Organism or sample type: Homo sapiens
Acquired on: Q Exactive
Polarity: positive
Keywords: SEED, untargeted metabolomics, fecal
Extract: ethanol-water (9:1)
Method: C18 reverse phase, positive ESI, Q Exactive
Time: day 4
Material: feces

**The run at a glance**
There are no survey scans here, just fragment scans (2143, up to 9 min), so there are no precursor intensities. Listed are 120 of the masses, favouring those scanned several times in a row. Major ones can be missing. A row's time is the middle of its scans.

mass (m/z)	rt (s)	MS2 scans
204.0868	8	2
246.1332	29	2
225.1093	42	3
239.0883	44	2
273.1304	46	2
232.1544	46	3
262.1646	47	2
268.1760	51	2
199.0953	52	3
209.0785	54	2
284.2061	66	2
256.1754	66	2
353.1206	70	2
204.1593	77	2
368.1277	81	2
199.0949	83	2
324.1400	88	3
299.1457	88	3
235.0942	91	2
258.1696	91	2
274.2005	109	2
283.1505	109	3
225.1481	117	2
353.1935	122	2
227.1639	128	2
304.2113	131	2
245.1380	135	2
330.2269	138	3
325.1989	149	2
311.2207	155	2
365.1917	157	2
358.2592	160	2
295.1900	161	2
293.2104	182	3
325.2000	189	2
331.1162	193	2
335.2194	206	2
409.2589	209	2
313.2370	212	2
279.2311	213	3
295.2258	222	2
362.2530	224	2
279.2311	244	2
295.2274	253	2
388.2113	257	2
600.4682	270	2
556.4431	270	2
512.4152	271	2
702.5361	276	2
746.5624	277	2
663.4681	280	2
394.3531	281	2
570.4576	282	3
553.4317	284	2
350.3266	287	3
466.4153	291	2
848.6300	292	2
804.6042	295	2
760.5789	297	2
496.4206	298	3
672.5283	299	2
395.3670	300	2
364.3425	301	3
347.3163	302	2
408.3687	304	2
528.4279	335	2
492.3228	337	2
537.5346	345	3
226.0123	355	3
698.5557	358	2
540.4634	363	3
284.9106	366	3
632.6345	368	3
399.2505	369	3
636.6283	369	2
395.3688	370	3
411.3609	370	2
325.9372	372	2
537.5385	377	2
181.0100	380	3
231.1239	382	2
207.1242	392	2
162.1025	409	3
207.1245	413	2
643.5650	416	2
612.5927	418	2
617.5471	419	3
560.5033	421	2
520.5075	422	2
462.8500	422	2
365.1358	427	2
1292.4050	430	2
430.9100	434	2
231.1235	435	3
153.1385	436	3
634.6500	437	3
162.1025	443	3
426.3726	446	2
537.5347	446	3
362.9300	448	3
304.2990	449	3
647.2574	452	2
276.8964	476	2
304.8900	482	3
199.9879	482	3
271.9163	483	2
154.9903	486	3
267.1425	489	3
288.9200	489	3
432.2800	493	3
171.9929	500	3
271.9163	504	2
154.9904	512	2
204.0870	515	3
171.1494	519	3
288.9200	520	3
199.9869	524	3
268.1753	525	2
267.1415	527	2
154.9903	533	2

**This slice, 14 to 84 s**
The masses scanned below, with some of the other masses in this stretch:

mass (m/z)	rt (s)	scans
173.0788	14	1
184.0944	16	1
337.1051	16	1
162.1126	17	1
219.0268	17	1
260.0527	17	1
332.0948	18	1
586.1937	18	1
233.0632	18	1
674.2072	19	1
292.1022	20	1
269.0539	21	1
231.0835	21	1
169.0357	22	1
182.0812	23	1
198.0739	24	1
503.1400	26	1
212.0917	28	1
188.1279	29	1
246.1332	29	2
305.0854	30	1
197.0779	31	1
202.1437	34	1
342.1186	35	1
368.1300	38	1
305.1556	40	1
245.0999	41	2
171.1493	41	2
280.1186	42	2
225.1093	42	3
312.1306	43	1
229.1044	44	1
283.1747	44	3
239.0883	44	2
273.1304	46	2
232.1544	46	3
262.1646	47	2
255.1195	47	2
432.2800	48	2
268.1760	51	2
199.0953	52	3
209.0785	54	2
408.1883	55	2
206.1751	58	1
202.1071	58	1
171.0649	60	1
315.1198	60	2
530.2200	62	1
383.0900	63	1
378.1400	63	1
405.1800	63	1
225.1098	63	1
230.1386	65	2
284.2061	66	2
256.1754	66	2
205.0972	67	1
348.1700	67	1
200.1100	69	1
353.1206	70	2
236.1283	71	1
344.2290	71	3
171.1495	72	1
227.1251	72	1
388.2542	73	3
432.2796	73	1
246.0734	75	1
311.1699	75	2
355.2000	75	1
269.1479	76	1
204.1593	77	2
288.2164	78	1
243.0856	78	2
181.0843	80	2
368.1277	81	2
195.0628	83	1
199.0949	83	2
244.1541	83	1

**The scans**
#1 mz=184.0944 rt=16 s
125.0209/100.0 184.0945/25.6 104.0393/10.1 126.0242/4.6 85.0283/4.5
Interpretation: [M+Na]+ of C7H15NO3, probably Carnitine, C[N+](C)(C)CC(O)CC(=O)O. Confidence 0.77.
Assigned peaks: 85.0283 C4H5O2+ acylcarnitine marker; 125.0209 C4H6NaO3+; 184.0945 precursor
Candidates, with the chance of each: Carnitine, C[N+](C)(C)CC(O)CC(=O)O as [M+Na]+ 0.77; C[N+](C)(C)C(CO)CC(=O)[O-] as [M+Na]+ (in silico) 0.03; none of these 0.20

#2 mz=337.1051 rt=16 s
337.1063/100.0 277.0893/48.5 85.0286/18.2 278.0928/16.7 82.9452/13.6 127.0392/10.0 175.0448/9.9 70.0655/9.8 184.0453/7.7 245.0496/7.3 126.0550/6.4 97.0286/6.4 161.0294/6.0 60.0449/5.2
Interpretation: Fragments with one fitting formula: 85.0286 C4H5O2+, 70.0655 C4H8N+, 60.0449 C2H6NO+.

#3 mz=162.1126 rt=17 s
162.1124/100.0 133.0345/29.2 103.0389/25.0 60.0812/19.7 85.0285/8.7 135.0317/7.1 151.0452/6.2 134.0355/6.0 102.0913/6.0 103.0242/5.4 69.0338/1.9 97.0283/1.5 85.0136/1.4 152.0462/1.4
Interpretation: Comes out with scan 1, and together they fit one molecule, C7H15NO3, as [M+Na]+ there and [M+H]+ here. So this ion is probably C7H16NO3+.
Assigned peaks: 60.0812 C3H10N+; 69.0338 C4H5O+; 85.0285 C4H5O2+; 102.0913 C5H12NO+; 103.0389 C4H7O3+; 162.1124 precursor

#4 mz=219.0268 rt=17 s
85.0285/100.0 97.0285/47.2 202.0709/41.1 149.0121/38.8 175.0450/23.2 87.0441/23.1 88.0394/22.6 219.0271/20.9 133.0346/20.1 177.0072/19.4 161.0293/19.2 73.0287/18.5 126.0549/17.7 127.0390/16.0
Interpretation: Tentative composition C6H12KO6+. This scan alone may not settle the call.

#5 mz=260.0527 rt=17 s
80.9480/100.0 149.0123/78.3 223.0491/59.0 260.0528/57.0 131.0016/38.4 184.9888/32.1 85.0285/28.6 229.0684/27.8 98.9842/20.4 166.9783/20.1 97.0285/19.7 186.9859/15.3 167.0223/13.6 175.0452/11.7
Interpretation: Fragments with one fitting formula: 85.0285 C4H5O2+.

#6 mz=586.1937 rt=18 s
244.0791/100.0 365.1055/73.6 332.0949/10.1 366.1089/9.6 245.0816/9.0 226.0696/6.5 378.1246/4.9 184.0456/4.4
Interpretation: Tentative composition C20H37NNaO17+. Confidence 0.66.
Assigned peaks: 184.0456 C4H10NO7+; 226.0696 C8H13NNaO5+; 244.0791 C8H15NNaO6+; 332.0949 C11H19NNaO9+; 365.1055 C12H22NaO11+; 378.1246 C11H24NO13+

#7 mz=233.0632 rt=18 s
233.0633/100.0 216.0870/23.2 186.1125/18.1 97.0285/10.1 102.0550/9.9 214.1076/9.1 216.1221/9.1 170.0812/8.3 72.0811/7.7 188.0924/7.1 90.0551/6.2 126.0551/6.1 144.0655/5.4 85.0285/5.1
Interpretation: Fragments with one fitting formula: 102.0550 C4H8NO2+, 90.0551 C3H8NO2+.

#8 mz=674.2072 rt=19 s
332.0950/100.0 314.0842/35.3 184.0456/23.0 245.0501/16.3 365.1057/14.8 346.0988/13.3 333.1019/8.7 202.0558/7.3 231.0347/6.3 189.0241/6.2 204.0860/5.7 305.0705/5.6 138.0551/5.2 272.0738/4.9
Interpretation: Formula candidates: C32H36NO15+, score 0.43.

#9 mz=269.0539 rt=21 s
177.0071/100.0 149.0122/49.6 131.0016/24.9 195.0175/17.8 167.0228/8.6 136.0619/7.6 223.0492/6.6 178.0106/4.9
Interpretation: Reads as metal adduct ion. Confidence 0.77.

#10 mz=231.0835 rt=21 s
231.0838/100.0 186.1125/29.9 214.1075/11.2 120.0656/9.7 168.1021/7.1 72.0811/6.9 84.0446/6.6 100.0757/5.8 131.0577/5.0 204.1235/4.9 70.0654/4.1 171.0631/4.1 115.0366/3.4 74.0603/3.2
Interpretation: Neutral losses: C2H4O2 to 171.0631. Fragments with one fitting formula: 84.0446 C4H6NO+.

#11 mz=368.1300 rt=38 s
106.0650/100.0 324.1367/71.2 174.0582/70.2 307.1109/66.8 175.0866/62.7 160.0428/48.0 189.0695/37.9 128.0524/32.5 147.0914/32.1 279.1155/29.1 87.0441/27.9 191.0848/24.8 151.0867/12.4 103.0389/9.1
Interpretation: [M+H]+ of C16H21N3O5S; a weak lead is CC1(C)SC(C(NC(=O)C(N)c2ccccc2)C(=O)O)NC1C(=O)O or something close to it. Confidence 0.57.
Assigned peaks: 87.0441 C4H7O2+; 103.0389 C4H7O3+; 106.0650 C7H8N+; 128.0524 C6H10NS+; 147.0914 C9H11N2+; 151.0867 C8H11N2O+; 160.0428 C6H10NO2S+; 174.0582 C7H12NO2S+; 175.0866 C10H11N2O+; 279.1155 C14H19N2O2S+; 307.1109 C15H19N2O3S+; 324.1367 C15H22N3O3S+

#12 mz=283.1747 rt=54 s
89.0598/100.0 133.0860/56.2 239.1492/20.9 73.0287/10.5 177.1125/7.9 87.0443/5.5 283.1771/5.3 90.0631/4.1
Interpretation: [M+H]+, C12H26O7, OCCOCCOCCOCCOCCOCCO, Hexaethylene glycol [level 2].
Assigned peaks: 87.0443 C4H7O2+; 89.0598 C4H9O2+; 133.0860 C6H13O3+; 177.1125 C8H17O4+; 239.1492 C10H23O6+; 283.1771 precursor

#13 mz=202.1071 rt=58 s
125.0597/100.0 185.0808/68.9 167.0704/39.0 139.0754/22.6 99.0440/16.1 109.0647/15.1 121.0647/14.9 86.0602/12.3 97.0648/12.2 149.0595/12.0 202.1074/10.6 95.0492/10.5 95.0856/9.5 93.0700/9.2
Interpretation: The ion is C9H16NO4+. Confidence 1.00.
Assigned peaks: 93.0700 C7H9+; 95.0492 C6H7O+; 95.0856 C7H11+; 97.0648 C6H9O+; 99.0440 C5H7O2+; 109.0647 C7H9O+; 121.0647 C8H9O+; 125.0597 C7H9O2+; 139.0754 C8H11O2+; 149.0595 C9H9O2+; 167.0704 C9H11O3+; 185.0808 C9H13O4+; 202.1074 precursor

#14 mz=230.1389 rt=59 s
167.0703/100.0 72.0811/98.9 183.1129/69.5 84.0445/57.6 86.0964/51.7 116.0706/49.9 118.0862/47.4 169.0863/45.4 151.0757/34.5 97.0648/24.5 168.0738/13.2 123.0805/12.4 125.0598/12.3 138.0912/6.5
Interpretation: Likely formula C11H19NO4 ([M+H]+, ion C11H20NO4+). Confidence 0.92.
Assigned peaks: 72.0811 C4H10N+; 84.0445 C4H6NO+; 86.0964 C5H12N+; 97.0648 C6H9O+; 116.0706 C5H10NO2+; 118.0862 C5H12NO2+; 123.0805 C8H11O+; 125.0598 C7H9O2+; 138.0912 C8H12NO+; 151.0757 C9H11O2+; 167.0703 C9H11O3+; 169.0863 C9H13O3+
Candidates for C11H19NO4 [M+H]+, with the chance of each: 3-methyl-2-(5-oxohexanoylamino)butanoic acid, CC(=O)CCCC(=O)NC(C(=O)O)C(C)C 0.11; none of these 0.89

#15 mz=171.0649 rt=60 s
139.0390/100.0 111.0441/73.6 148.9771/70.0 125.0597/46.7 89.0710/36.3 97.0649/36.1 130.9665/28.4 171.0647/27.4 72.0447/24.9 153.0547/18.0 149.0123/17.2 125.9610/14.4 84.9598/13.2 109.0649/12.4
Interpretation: Likely formula C8H10O4 ([M+H]+, ion C8H11O4+). Confidence 0.97.
Assigned peaks: 97.0649 C6H9O+; 109.0649 C7H9O+; 111.0441 C6H7O2+; 125.0597 C7H9O2+; 139.0390 C7H7O3+; 153.0547 C8H9O3+; 171.0647 precursor

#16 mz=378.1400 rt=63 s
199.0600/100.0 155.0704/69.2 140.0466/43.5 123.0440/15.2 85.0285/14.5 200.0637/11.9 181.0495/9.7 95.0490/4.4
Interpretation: Glucosyringic acid, COc1cc(C(=O)O)cc(OC)c1OC1OC(CO)C(O)C(O)C1O or a close isomer (C15H20O10, [M+NH4]+). Confidence 0.94.
Assigned peaks: 85.0285 C4H5O2+; 95.0490 C6H7O+; 123.0440 C7H7O2+; 140.0466 C7H8O3+•; 155.0704 C8H11O3+; 181.0495 C9H9O4+; 199.0600 C9H11O5+
Candidates for C15H20O10 [M+NH4]+, with the chance of each: Glucosyringic acid, COc1cc(C(=O)O)cc(OC)c1OC1OC(CO)C(O)C(O)C1O 0.40; Benzoic acid + 1O, 2MeO, O-Hex, COc1cc(C(=O)OC2OC(CO)C(O)C(O)C2O)cc(OC)c1O 0.12; none of these 0.48

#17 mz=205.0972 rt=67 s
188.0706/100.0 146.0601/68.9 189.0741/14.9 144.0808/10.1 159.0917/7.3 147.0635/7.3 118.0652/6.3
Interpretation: C11H12N2O2, seen as [M+H]+. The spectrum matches Tryptophan, NC(Cc1c[nH]c2ccccc12)C(=O)O (MSI level 2). The isomer O=C(O)CNCc1c[nH]c2ccccc12 fits about as well.
Assigned peaks: 118.0652 C8H8N+; 144.0808 C10H10N+; 146.0601 C9H8NO+; 159.0917 C10H11N2+; 188.0706 C11H10NO2+

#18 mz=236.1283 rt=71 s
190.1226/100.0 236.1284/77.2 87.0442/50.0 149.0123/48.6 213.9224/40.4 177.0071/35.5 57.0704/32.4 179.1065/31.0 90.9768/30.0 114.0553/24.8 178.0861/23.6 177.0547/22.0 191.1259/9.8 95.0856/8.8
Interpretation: Likely formula C13H17NO3 ([M+H]+, ion C13H18NO3+). Confidence 0.96.
Assigned peaks: 57.0704 C4H9+; 87.0442 C4H7O2+; 95.0856 C7H11+; 114.0553 C5H8NO2+; 177.0547 C10H9O3+; 178.0861 C10H12NO2+; 179.1065 C11H15O2+; 190.1226 C12H16NO+; 236.1284 precursor

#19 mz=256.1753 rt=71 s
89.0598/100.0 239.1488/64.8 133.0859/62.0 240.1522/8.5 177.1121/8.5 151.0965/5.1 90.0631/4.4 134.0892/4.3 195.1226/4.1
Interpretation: [M+NH4]+ of C10H22O6: pentaethylene glycol, OCCOCCOCCOCCOCCO. Confidence 0.91. Class: Organooxygen compounds.
Assigned peaks: 89.0598 C4H9O2+; 133.0859 C6H13O3+; 151.0965 C6H15O4+; 177.1121 C8H17O4+; 195.1226 C8H19O5+; 239.1488 C10H23O6+
Candidates for C10H22O6 [M+NH4]+, with the chance of each: pentaethylene glycol, OCCOCCOCCOCCOCCO 0.91; none of these 0.09

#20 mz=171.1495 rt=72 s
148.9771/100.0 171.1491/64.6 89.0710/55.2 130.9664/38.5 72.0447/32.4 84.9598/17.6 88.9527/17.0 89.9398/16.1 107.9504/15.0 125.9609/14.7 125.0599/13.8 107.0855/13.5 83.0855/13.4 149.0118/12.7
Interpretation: Tentative composition C9H19N2O+. Some main peaks are unassigned, so the spectrum may be mixed.

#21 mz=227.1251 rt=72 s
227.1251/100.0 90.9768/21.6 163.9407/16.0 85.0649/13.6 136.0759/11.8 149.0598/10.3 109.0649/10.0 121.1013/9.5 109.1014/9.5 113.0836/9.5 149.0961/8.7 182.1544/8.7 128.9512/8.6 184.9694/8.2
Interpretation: No annotation.

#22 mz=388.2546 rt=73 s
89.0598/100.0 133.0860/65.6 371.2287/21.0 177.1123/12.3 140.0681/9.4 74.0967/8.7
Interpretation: Tentatively Octaethylene glycol, OCCOCCOCCOCCOCCOCCOCCOCCO (C16H34O9, [M+NH4]+). Confidence 0.51.
Assigned peaks: 89.0598 C4H9O2+; 133.0860 C6H13O3+; 177.1123 C8H17O4+; 371.2287 C16H35O9+
Candidates for C16H34O9 [M+NH4]+, with the chance of each: Octaethylene glycol, OCCOCCOCCOCCOCCOCCOCCOCCO 0.51; none of these 0.49

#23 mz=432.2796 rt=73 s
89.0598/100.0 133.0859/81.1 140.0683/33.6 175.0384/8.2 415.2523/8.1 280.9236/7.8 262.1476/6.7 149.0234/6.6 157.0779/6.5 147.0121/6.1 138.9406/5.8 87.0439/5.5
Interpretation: [M+NH4]+ of C18H38O10, probably Nonaethylene glycol, OCCOCCOCCOCCOCCOCCOCCOCCOCCO. Confidence 0.83.
Assigned peaks: 87.0439 C4H7O2+; 89.0598 C4H9O2+; 133.0859 C6H13O3+; 149.0234 C8H5O3+; 175.0384 C10H7O3+; 415.2523 C18H39O10+
Candidates for C18H38O10 [M+NH4]+, with the chance of each: Nonaethylene glycol, OCCOCCOCCOCCOCCOCCOCCOCCOCCO 0.83; none of these 0.17

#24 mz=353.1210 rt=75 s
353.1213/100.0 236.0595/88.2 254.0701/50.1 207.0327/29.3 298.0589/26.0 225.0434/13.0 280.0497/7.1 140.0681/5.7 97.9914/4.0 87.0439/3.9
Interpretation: Tentative composition C15H22NaO8+. This scan alone may not settle the call. Some main peaks are unassigned, so the spectrum may be mixed.

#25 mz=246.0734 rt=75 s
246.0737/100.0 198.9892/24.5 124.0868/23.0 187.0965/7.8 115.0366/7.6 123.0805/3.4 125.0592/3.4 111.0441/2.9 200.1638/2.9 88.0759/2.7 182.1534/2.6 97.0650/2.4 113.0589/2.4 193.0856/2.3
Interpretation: Tentative composition C11H13NNaO4+. This scan alone may not settle the call.

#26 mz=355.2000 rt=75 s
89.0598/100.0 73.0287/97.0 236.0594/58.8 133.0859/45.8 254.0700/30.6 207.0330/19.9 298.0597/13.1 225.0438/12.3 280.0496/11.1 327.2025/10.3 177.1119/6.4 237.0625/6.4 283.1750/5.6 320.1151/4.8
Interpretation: Fragments with one fitting formula: 89.0598 C4H9O2+, 73.0287 C3H5O2+.

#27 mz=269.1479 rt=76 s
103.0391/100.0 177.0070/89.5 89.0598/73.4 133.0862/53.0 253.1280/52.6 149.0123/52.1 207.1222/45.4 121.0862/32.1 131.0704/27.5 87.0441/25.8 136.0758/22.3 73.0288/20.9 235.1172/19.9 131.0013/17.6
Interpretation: Tentative composition C13H21N2O4+. Confidence 0.51.
Assigned peaks: 73.0288 C3H5O2+; 87.0441 C4H7O2+; 89.0598 C4H9O2+; 103.0391 C4H7O3+; 121.0862 C5H13O3+; 131.0704 C6H11O3+; 133.0862 C6H13O3+; 136.0758 C8H10NO+

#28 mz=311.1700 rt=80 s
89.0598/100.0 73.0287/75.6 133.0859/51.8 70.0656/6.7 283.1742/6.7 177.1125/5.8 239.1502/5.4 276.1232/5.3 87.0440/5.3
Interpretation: [M+H]+ of C13H26O8; a weak lead is O=COCCOCCOCCOCCOCCOCCO or something close to it. Confidence 0.52.
Assigned peaks: 73.0287 C3H5O2+; 87.0440 C4H7O2+; 89.0598 C4H9O2+; 133.0859 C6H13O3+; 177.1125 C8H17O4+; 239.1502 C10H23O6+; 283.1742 C12H27O7+
Candidates for C13H26O8 [M+H]+, with the chance of each: O=COCCOCCOCCOCCOCCOCCO 0.41; O=C(O)CCOCCOCCOCCOCCOCCO 0.03; none of these 0.56

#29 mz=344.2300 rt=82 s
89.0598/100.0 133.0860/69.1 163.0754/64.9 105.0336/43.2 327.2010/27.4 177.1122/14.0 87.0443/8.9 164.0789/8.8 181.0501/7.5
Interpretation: [M+NH4]+ of C14H30O8, probably heptaethylene glycol, OCCOCCOCCOCCOCCOCCOCCO. Confidence 0.88.
Assigned peaks: 87.0443 C4H7O2+; 89.0598 C4H9O2+; 105.0336 C7H5O+; 133.0860 C6H13O3+; 163.0754 C10H11O2+; 177.1122 C8H17O4+; 327.2010 C14H31O8+
Candidates for C14H30O8 [M+NH4]+, with the chance of each: heptaethylene glycol, OCCOCCOCCOCCOCCOCCOCCO 0.88; none of these 0.12

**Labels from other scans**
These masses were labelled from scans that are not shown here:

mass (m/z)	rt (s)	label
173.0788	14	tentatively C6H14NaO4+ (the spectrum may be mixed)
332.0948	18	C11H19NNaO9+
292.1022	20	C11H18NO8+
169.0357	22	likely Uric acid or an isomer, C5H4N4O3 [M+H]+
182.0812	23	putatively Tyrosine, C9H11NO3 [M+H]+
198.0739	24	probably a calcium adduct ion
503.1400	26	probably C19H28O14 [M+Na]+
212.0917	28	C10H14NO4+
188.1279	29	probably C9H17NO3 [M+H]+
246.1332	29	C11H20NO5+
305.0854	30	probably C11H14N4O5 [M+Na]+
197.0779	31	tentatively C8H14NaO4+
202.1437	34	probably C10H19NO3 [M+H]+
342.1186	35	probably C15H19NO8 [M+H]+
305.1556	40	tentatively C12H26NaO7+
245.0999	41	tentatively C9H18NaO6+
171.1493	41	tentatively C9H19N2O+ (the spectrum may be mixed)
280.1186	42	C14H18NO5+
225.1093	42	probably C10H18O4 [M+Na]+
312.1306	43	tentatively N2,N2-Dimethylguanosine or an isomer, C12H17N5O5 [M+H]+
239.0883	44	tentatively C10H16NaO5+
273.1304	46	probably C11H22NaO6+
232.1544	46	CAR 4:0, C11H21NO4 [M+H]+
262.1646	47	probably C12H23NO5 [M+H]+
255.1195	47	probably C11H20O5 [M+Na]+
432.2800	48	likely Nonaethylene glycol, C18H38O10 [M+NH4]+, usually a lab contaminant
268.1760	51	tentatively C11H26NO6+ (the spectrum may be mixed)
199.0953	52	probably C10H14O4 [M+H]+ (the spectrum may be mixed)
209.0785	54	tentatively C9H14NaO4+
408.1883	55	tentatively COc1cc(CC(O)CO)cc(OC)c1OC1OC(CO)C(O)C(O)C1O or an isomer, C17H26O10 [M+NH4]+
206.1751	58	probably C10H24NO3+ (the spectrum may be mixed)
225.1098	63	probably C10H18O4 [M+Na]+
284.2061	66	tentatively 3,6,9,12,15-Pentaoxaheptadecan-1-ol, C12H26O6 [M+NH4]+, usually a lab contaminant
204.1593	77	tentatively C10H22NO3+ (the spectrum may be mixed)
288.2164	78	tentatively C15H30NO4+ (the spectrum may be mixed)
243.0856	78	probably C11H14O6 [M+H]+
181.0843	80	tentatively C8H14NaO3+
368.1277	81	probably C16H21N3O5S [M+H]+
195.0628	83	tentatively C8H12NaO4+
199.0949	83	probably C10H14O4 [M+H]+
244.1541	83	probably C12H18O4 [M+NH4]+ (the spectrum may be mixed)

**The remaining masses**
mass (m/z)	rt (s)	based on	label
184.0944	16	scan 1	likely Carnitine, C7H15NO3 [M+Na]+
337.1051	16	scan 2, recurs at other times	unknown (perhaps background, or a peak's tail)
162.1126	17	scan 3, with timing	probably [M+H]+ of the molecule that gives 184.0944 (likely Carnitine)
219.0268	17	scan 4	tentatively C6H12KO6+
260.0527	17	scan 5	unknown
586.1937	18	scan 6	tentatively C20H37NNaO17+
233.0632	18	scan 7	unknown
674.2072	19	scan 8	unknown
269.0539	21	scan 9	probably a metal adduct ion
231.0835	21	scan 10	unknown
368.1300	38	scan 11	tentatively CC1(C)SC(C(NC(=O)C(N)c2ccccc2)C(=O)O)NC1C(=O)O or an isomer, C16H21N3O5S [M+H]+
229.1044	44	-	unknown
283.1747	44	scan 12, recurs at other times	putatively Hexaethylene glycol, C12H26O7 [M+H]+, usually a lab contaminant (perhaps background, or a peak's tail)
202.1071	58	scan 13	C9H16NO4+
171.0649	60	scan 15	probably C8H10O4 [M+H]+
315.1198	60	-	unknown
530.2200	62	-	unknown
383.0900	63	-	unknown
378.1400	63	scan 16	Glucosyringic acid or an isomer, C15H20O10 [M+NH4]+
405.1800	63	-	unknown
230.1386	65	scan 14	probably C11H19NO4 [M+H]+
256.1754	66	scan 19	pentaethylene glycol, C10H22O6 [M+NH4]+, usually a lab contaminant
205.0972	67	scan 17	putatively Tryptophan or an isomer, C11H12N2O2 [M+H]+
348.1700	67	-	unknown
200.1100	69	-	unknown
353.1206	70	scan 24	tentatively C15H22NaO8+ (the spectrum may be mixed)
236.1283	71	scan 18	probably C13H17NO3 [M+H]+
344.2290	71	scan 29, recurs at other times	likely heptaethylene glycol, C14H30O8 [M+NH4]+, usually a lab contaminant (perhaps background, or a peak's tail)
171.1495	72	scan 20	tentatively C9H19N2O+ (the spectrum may be mixed)
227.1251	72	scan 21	unknown
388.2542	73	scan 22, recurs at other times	tentatively Octaethylene glycol, C16H34O9 [M+NH4]+, usually a lab contaminant (perhaps background, or a peak's tail)
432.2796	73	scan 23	likely Nonaethylene glycol, C18H38O10 [M+NH4]+, usually a lab contaminant
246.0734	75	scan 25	tentatively C11H13NNaO4+
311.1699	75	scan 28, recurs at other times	tentatively O=COCCOCCOCCOCCOCCOCCO or an isomer, C13H26O8 [M+H]+, usually a lab contaminant (perhaps background, or a peak's tail)
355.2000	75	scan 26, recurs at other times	unknown (perhaps background, or a peak's tail)
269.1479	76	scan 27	tentatively C13H21N2O4+

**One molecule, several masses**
- At 16 s, 2 masses probably come from one molecule, likely Carnitine (C7H15NO3): 184.0944 [M+Na]+ and 162.1126 [M+H]+.